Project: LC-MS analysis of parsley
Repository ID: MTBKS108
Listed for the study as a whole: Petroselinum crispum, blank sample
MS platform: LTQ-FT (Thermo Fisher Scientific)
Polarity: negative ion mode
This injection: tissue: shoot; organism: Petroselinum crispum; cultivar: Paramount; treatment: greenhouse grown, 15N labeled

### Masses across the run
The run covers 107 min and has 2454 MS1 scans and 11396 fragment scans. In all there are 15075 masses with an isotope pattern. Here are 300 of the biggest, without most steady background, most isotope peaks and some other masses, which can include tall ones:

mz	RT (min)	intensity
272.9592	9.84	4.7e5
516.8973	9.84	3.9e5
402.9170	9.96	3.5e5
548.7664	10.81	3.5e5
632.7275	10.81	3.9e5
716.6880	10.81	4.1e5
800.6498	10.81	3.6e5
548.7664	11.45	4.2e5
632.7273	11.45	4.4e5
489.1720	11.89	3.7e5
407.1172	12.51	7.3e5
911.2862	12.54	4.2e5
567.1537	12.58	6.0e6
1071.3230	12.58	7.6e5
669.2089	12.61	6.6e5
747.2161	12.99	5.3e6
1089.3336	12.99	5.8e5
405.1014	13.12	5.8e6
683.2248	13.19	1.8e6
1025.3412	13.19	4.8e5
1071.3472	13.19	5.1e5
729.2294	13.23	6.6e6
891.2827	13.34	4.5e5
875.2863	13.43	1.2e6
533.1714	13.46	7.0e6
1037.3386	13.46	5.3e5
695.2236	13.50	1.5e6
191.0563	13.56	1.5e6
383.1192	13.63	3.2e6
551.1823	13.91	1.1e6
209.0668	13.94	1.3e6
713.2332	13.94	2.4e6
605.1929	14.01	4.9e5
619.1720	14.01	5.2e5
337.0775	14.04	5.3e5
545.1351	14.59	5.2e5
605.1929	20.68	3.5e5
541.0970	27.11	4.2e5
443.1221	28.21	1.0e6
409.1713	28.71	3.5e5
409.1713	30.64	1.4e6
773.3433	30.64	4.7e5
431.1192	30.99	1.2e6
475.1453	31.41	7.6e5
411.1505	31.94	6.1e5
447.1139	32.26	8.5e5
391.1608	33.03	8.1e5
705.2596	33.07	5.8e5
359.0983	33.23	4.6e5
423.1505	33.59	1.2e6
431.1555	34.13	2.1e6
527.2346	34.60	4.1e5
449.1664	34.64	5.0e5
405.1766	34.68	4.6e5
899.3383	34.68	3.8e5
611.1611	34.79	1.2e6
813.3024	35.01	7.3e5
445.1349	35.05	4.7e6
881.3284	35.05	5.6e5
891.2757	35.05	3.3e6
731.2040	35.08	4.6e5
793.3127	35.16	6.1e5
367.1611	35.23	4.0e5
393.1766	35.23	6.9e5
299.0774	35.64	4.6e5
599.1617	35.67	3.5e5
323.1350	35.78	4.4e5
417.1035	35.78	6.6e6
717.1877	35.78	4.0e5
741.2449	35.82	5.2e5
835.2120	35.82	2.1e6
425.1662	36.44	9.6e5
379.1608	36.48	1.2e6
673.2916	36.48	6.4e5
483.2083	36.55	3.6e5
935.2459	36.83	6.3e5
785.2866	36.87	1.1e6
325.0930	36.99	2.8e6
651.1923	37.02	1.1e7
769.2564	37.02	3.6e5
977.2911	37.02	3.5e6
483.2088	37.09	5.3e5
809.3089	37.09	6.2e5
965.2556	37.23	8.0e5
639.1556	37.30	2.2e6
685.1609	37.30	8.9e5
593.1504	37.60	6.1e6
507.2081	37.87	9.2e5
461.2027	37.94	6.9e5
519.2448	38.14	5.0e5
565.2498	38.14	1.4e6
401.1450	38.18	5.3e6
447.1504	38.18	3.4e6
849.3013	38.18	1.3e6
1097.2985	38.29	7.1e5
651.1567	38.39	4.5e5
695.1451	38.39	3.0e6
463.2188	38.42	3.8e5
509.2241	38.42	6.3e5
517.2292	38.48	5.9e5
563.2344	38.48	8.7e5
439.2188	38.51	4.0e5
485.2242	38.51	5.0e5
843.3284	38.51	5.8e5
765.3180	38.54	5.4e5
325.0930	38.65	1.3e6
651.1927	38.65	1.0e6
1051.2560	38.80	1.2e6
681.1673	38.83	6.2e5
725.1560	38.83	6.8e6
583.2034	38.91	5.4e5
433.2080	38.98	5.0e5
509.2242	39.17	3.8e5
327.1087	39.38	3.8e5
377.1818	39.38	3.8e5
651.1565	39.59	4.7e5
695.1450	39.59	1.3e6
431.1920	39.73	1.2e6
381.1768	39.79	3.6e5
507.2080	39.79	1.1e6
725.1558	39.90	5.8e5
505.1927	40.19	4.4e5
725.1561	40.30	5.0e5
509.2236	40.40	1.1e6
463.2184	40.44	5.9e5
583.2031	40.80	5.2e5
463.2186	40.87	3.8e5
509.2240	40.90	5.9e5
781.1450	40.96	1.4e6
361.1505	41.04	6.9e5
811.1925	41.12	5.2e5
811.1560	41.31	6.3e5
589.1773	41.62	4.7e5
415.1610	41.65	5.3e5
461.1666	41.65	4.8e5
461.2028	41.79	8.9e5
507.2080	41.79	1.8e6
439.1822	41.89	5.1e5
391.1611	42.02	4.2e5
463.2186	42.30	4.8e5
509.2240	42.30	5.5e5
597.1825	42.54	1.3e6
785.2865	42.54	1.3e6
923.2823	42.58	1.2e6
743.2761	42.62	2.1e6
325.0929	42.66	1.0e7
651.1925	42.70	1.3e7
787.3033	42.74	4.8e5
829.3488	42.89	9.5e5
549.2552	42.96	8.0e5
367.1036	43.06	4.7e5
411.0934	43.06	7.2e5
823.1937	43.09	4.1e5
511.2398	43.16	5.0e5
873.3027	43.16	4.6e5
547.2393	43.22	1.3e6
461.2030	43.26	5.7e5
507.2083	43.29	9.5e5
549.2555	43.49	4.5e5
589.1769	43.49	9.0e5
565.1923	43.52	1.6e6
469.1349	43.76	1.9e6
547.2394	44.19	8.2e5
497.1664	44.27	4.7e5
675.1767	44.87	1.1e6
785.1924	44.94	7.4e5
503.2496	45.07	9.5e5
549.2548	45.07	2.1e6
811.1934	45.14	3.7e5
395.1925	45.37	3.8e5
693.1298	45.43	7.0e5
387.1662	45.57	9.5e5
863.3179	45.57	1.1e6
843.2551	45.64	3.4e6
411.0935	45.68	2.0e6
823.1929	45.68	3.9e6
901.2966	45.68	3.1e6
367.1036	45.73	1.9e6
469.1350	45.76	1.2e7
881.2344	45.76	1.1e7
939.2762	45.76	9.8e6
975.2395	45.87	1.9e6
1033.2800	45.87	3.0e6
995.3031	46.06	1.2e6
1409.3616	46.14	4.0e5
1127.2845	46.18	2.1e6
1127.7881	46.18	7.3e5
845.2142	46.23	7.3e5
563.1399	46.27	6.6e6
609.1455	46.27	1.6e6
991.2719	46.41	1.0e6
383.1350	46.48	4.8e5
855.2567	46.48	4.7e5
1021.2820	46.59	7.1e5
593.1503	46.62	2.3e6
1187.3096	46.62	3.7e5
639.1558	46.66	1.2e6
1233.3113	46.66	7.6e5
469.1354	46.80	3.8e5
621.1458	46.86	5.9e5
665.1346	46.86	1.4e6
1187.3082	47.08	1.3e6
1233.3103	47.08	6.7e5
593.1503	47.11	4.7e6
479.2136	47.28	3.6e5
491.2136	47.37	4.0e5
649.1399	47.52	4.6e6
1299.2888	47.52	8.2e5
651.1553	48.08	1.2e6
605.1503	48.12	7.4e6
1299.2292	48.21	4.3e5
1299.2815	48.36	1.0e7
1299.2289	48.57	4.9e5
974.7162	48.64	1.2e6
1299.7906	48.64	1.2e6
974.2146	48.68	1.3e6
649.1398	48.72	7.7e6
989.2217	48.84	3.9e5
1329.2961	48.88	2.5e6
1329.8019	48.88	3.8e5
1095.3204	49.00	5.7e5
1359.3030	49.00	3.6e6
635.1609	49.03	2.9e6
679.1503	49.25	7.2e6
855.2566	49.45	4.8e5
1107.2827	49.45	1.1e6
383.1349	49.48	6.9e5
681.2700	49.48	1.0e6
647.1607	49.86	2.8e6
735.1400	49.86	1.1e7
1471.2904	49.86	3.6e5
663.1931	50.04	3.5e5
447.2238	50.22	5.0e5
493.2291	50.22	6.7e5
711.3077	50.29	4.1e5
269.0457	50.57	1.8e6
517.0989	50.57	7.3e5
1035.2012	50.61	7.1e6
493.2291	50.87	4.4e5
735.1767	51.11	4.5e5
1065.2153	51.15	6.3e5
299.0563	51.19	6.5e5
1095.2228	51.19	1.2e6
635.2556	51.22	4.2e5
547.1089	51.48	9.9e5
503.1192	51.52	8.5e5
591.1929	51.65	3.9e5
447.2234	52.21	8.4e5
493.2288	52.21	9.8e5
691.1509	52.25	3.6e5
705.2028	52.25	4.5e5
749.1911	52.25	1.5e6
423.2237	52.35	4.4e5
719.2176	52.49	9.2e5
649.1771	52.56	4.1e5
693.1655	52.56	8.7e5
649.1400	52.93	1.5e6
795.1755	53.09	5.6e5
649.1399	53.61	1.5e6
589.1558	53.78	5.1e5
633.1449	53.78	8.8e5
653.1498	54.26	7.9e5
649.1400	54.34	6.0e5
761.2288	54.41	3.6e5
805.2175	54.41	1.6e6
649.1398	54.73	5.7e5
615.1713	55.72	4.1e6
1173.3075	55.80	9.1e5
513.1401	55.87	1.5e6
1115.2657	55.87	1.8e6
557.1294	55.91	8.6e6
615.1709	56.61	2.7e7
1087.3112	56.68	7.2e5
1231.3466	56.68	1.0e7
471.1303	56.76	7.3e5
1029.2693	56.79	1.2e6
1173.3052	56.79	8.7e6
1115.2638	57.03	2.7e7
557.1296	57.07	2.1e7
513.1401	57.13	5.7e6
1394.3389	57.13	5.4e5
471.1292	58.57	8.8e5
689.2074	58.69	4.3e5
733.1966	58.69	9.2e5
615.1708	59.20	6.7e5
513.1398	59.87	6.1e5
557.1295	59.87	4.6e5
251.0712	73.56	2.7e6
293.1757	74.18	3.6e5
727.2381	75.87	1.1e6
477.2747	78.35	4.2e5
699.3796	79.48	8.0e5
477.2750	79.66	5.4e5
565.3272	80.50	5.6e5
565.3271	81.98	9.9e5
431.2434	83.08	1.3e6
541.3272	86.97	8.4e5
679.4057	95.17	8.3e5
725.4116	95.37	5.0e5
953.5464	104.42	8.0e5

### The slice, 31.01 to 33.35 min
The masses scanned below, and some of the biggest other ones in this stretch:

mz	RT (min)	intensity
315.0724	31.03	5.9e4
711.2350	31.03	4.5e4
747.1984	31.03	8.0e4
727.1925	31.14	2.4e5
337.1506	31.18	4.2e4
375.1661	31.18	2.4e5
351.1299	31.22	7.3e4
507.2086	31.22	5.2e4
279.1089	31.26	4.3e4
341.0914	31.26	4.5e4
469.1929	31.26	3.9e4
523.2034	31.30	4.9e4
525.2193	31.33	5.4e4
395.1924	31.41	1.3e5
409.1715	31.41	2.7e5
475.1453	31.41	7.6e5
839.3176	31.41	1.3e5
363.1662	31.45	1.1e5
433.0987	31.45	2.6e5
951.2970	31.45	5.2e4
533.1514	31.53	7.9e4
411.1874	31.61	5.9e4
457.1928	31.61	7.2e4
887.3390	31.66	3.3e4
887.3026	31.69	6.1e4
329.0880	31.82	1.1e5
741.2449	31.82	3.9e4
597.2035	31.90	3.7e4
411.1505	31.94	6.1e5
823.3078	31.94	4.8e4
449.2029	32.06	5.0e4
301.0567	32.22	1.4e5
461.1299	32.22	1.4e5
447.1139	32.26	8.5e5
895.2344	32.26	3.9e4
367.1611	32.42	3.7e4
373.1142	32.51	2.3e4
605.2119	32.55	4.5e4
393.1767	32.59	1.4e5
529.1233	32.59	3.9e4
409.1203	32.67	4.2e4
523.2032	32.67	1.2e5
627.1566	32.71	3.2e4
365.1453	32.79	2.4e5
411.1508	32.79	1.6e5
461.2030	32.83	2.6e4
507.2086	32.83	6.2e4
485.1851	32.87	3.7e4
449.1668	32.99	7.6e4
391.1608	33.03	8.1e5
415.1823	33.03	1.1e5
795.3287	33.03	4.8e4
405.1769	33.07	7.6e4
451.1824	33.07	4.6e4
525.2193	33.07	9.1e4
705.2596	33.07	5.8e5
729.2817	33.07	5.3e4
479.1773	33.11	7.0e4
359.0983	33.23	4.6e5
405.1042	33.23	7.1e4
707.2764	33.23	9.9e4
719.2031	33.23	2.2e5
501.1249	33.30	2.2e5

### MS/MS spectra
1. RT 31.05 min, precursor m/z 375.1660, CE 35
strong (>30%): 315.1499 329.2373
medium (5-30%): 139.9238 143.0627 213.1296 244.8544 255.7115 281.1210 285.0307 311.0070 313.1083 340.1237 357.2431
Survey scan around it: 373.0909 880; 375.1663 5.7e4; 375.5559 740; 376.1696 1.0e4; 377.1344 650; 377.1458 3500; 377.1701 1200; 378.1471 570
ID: Ion formula probably C17H27O9-. A better scan would help confirm this. Much of the strong signal is not assigned to this ion.

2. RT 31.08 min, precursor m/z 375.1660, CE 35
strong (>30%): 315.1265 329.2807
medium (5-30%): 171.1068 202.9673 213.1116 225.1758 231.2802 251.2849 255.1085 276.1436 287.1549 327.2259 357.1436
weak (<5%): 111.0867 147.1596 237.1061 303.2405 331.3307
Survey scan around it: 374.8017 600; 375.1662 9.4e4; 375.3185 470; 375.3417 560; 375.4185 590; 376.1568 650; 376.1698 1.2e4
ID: Ion formula probably C17H27O9-. A better scan would help confirm this. Much of the strong signal is not assigned to this ion.

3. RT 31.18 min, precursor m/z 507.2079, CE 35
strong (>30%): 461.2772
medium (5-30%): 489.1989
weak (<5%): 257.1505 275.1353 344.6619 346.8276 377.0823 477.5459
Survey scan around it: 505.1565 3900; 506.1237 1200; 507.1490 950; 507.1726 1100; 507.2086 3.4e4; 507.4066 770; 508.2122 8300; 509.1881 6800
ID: Ion formula probably C22H35O13-. A better scan would help confirm this. Much of the strong signal is not assigned to this ion.

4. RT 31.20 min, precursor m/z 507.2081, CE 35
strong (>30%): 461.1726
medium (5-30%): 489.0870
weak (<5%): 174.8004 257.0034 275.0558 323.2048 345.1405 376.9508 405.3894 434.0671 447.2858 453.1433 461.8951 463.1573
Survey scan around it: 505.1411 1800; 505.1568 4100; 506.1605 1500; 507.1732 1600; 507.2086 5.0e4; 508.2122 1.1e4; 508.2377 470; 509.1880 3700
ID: Ion formula probably C22H35O13-. A better scan would help confirm this. Much of the strong signal is not assigned to this ion.

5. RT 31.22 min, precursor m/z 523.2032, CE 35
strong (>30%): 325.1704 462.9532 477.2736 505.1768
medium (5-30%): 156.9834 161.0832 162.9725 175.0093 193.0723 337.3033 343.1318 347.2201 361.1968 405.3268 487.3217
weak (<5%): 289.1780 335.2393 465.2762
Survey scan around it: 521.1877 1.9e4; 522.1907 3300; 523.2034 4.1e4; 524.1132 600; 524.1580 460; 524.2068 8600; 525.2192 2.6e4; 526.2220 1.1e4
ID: Ion formula probably C22H35O14-. A better scan would help confirm this. Much of the strong signal is not assigned to this ion.

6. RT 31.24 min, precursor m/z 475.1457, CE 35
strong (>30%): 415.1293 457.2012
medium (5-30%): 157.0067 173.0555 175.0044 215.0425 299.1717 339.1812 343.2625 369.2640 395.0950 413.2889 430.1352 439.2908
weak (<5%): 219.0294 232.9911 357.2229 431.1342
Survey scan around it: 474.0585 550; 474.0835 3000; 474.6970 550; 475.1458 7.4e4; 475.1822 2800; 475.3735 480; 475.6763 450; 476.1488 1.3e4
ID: Ion formula probably C20H27O13-. Much of the strong signal is not assigned to this ion.

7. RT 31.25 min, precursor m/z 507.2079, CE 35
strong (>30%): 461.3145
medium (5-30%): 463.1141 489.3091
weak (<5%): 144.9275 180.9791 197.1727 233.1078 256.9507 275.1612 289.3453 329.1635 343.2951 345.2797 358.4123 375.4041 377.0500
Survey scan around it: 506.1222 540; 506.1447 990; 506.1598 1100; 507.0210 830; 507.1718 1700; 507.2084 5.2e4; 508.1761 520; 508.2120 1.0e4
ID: Ion formula probably C22H35O13-. A better scan would help confirm this. Much of the strong signal is not assigned to this ion.

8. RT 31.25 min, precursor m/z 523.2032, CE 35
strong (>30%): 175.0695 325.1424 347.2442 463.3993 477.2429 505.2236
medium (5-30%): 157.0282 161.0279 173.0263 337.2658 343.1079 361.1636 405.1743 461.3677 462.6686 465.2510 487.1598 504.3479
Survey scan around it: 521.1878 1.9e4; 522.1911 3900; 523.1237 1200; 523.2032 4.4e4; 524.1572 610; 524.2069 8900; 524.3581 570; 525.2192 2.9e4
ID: Ion formula probably C22H35O14-. A better scan would help confirm this. Much of the strong signal is not assigned to this ion.

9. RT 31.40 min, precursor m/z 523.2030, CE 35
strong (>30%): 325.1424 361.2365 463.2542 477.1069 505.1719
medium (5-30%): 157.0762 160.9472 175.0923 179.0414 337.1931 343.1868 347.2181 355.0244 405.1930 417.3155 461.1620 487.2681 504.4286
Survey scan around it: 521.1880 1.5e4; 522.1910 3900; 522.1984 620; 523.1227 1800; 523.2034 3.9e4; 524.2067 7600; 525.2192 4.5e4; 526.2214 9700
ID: Ion formula probably C22H35O14-. A better scan would help confirm this. Much of the strong signal is not assigned to this ion.

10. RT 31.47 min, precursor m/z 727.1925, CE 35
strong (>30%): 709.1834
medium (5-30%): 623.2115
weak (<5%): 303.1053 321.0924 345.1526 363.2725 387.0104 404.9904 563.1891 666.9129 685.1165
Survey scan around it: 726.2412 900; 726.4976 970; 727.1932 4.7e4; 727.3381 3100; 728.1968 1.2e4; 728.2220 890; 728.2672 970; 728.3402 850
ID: Precursor loses H2O to 709.1834. Candidate ion formulas, none certain: C22H40N4O21P- 0.28.

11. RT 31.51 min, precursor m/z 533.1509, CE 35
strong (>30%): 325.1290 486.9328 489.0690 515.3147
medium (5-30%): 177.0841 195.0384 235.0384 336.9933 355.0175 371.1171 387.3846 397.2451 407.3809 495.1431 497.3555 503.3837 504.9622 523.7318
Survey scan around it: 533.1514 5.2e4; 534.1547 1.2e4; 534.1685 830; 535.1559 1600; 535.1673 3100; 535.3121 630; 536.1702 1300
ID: Ion formula probably C22H29O15-. A better scan would help confirm this. Much of the strong signal is not assigned to this ion.

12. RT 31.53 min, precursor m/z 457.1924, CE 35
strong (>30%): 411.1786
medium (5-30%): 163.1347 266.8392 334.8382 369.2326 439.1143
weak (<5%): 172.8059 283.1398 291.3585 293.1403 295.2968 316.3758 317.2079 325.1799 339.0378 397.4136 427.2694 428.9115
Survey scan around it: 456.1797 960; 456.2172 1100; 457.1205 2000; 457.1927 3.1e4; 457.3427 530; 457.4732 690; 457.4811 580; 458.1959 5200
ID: Ion formula probably C18H33O13-. This ion alone may not settle the call. Much of the strong signal is not assigned to this ion.

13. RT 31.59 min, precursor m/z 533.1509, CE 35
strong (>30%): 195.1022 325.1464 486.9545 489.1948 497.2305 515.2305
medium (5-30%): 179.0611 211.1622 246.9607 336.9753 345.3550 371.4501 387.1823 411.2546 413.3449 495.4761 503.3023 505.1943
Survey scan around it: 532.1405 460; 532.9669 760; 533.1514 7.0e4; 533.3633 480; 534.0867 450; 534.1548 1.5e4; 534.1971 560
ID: Ion formula probably C22H29O15-. A better scan would help confirm this. Much of the strong signal is not assigned to this ion.

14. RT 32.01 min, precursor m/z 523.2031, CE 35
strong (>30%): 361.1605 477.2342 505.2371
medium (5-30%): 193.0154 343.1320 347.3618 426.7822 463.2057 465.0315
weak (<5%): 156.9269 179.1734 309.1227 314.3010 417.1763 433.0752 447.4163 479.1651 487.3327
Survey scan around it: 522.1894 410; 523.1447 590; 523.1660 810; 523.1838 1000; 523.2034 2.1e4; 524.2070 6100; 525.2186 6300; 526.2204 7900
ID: Ion formula probably C22H35O14-. A better scan would help confirm this. Much of the strong signal is not assigned to this ion.

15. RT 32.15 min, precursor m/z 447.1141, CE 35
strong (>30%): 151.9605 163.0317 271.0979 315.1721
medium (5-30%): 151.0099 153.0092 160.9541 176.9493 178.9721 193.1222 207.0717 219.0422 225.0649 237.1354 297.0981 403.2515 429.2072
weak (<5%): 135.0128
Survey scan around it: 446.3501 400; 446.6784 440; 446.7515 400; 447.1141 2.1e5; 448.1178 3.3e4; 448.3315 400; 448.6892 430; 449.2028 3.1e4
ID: Ion formula probably C18H23O13-. A better scan would help confirm this. Much of the strong signal is not assigned to this ion.

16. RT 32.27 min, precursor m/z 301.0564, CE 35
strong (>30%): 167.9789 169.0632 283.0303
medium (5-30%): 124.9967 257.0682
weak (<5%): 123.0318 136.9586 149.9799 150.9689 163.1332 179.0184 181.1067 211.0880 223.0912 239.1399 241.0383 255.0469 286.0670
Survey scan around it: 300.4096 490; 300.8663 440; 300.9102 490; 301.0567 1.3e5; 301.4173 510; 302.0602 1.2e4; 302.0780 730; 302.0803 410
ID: The ion is C12H13O9-. A better scan would help confirm this. Much of the strong signal is not assigned to this ion.

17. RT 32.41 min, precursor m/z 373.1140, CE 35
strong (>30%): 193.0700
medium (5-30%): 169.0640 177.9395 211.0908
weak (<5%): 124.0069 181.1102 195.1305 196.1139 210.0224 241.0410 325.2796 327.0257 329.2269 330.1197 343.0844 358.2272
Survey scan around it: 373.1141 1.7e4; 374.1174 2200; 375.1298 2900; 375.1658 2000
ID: Ion formula probably C16H21O10-. A better scan would help confirm this.

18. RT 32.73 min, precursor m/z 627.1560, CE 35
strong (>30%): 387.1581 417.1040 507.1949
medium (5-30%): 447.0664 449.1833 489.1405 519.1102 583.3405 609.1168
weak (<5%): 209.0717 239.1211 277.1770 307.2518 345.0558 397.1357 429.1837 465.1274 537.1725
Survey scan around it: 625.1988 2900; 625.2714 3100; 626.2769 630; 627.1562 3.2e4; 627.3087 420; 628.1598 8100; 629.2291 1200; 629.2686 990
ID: Ion formula probably C27H31O17-. A better scan would help confirm this.

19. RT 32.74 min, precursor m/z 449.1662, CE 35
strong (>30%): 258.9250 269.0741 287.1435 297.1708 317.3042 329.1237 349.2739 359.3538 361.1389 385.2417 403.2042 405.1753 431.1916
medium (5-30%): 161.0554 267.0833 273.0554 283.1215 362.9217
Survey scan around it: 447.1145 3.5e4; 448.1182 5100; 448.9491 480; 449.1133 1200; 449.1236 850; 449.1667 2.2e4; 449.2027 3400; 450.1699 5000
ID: Ion formula probably C19H29O12-. A better scan would help confirm this. Much of the strong signal is not assigned to this ion.

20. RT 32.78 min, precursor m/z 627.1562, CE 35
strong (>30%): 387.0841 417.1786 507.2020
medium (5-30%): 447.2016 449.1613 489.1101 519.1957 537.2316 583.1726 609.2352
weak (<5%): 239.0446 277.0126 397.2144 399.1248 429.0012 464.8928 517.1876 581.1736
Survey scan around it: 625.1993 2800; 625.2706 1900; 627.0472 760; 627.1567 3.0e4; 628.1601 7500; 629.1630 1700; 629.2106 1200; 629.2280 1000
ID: Ion formula probably C27H31O17-. A better scan would help confirm this. Much of the strong signal is not assigned to this ion.

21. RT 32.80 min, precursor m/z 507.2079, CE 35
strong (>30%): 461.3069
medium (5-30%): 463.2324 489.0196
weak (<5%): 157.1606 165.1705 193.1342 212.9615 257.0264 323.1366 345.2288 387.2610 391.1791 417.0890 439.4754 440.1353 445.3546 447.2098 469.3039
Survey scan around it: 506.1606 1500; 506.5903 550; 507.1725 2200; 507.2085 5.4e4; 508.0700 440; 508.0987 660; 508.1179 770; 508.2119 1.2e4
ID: The ion is C22H35O13-. A better scan would help confirm this. Much of the strong signal is not assigned to this ion.

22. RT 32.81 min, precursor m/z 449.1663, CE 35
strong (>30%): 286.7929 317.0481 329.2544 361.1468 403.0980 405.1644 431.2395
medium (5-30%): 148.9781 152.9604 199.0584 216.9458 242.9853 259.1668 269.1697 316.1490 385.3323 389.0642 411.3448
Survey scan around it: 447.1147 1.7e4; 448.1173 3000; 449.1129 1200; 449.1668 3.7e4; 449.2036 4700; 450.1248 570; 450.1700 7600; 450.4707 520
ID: Ion formula probably C19H29O12-. A better scan would help confirm this. Much of the strong signal is not assigned to this ion.

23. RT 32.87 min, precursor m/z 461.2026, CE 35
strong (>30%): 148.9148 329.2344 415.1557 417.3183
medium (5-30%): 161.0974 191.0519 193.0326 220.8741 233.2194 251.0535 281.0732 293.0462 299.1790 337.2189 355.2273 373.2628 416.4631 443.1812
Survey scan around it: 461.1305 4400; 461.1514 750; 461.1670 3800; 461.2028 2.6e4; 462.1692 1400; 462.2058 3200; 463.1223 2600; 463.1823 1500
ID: Ion formula probably C21H33O11-. This ion alone may not settle the call. Much of the strong signal is not assigned to this ion.

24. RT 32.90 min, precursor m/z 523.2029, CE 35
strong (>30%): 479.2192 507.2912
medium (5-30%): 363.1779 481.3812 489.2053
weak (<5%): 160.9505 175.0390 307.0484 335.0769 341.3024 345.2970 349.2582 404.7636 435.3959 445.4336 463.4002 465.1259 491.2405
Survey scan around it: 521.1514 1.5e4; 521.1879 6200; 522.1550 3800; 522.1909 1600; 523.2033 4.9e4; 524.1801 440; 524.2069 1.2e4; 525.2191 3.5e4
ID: Ion formula probably C22H35O14-.

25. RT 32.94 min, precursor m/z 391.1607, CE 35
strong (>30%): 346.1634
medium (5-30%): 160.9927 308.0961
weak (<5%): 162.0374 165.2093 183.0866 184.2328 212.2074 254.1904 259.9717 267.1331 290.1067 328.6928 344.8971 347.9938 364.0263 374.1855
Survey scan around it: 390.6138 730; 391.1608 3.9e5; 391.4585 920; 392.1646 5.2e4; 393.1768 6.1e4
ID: C17H27O10-; most likely C16H26O8 as [M+HCOO]-. No structure assigned. A better scan would help confirm this. (p = 0.74).
Fragment ions:
346.1634 = C16H26O8-•

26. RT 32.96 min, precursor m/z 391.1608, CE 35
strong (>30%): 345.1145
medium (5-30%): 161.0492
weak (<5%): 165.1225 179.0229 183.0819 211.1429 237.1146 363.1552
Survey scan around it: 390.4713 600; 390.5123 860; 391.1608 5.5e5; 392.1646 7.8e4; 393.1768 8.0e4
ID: The ion is C17H27O10-. A better scan would help confirm this. Much of the strong signal is not assigned to this ion.

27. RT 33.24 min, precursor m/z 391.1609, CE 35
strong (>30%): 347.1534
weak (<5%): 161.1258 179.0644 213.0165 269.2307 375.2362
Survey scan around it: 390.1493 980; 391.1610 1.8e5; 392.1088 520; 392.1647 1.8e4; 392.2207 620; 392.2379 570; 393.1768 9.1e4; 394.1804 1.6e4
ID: The ion is C17H27O10-. A better scan would help confirm this. Much of the strong signal is not assigned to this ion.

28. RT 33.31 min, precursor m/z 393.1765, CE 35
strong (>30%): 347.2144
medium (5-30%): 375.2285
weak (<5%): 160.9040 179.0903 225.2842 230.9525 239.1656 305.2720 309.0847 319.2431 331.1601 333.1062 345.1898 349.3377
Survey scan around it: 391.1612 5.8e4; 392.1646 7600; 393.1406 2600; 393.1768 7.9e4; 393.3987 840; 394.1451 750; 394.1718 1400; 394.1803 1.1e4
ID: Ion formula probably C17H29O10-. This ion alone may not settle the call. Much of the strong signal is not assigned to this ion.

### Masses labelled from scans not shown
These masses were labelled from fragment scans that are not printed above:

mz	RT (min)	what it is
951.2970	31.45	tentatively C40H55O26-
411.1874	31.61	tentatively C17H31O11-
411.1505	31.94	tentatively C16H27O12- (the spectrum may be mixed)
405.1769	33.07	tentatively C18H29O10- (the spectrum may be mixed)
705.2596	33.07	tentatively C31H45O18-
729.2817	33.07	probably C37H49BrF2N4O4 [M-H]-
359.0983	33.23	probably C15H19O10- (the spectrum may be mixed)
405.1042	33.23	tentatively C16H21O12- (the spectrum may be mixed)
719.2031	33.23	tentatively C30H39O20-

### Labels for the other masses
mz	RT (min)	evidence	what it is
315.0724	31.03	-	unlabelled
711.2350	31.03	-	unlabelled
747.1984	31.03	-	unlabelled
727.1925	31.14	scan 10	unlabelled
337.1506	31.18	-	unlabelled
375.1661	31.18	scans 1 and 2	tentatively C17H27O9- (the spectrum may be mixed)
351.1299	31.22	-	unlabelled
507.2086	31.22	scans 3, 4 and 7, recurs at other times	tentatively C22H35O13- (the spectrum may be mixed) (perhaps background, or a peak's tail)
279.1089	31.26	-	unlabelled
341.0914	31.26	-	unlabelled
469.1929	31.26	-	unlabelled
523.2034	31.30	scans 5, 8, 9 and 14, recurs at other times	tentatively C22H35O14- (the spectrum may be mixed) (perhaps background, or a peak's tail)
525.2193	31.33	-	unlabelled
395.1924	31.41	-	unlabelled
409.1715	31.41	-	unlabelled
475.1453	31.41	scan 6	tentatively C20H27O13- (the spectrum may be mixed)
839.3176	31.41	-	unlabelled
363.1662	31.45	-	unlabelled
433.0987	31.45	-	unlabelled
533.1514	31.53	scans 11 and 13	tentatively C22H29O15- (the spectrum may be mixed)
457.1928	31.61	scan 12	tentatively C18H33O13- (the spectrum may be mixed)
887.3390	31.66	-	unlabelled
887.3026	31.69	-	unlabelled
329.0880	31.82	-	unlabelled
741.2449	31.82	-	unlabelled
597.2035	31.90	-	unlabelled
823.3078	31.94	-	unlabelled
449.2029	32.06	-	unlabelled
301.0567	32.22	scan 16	probably C12H13O9- (the spectrum may be mixed)
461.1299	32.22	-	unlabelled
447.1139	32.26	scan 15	tentatively C18H23O13- (the spectrum may be mixed)
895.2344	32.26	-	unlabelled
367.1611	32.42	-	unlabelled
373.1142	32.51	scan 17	tentatively C16H21O10-
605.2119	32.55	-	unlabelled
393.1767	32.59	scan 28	tentatively C17H29O10- (the spectrum may be mixed)
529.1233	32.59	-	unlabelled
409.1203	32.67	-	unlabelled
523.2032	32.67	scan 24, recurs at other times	tentatively C22H35O14- (perhaps background, or a peak's tail)
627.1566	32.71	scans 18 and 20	tentatively C27H31O17-
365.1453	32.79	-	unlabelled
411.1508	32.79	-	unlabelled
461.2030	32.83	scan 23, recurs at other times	tentatively C21H33O11- (the spectrum may be mixed) (perhaps background, or a peak's tail)
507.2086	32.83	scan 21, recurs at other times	probably C22H35O13- (the spectrum may be mixed) (perhaps background, or a peak's tail)
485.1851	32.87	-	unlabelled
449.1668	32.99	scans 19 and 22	tentatively C19H29O12- (the spectrum may be mixed)
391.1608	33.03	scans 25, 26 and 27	probably C16H26O8 [M+HCOO]-
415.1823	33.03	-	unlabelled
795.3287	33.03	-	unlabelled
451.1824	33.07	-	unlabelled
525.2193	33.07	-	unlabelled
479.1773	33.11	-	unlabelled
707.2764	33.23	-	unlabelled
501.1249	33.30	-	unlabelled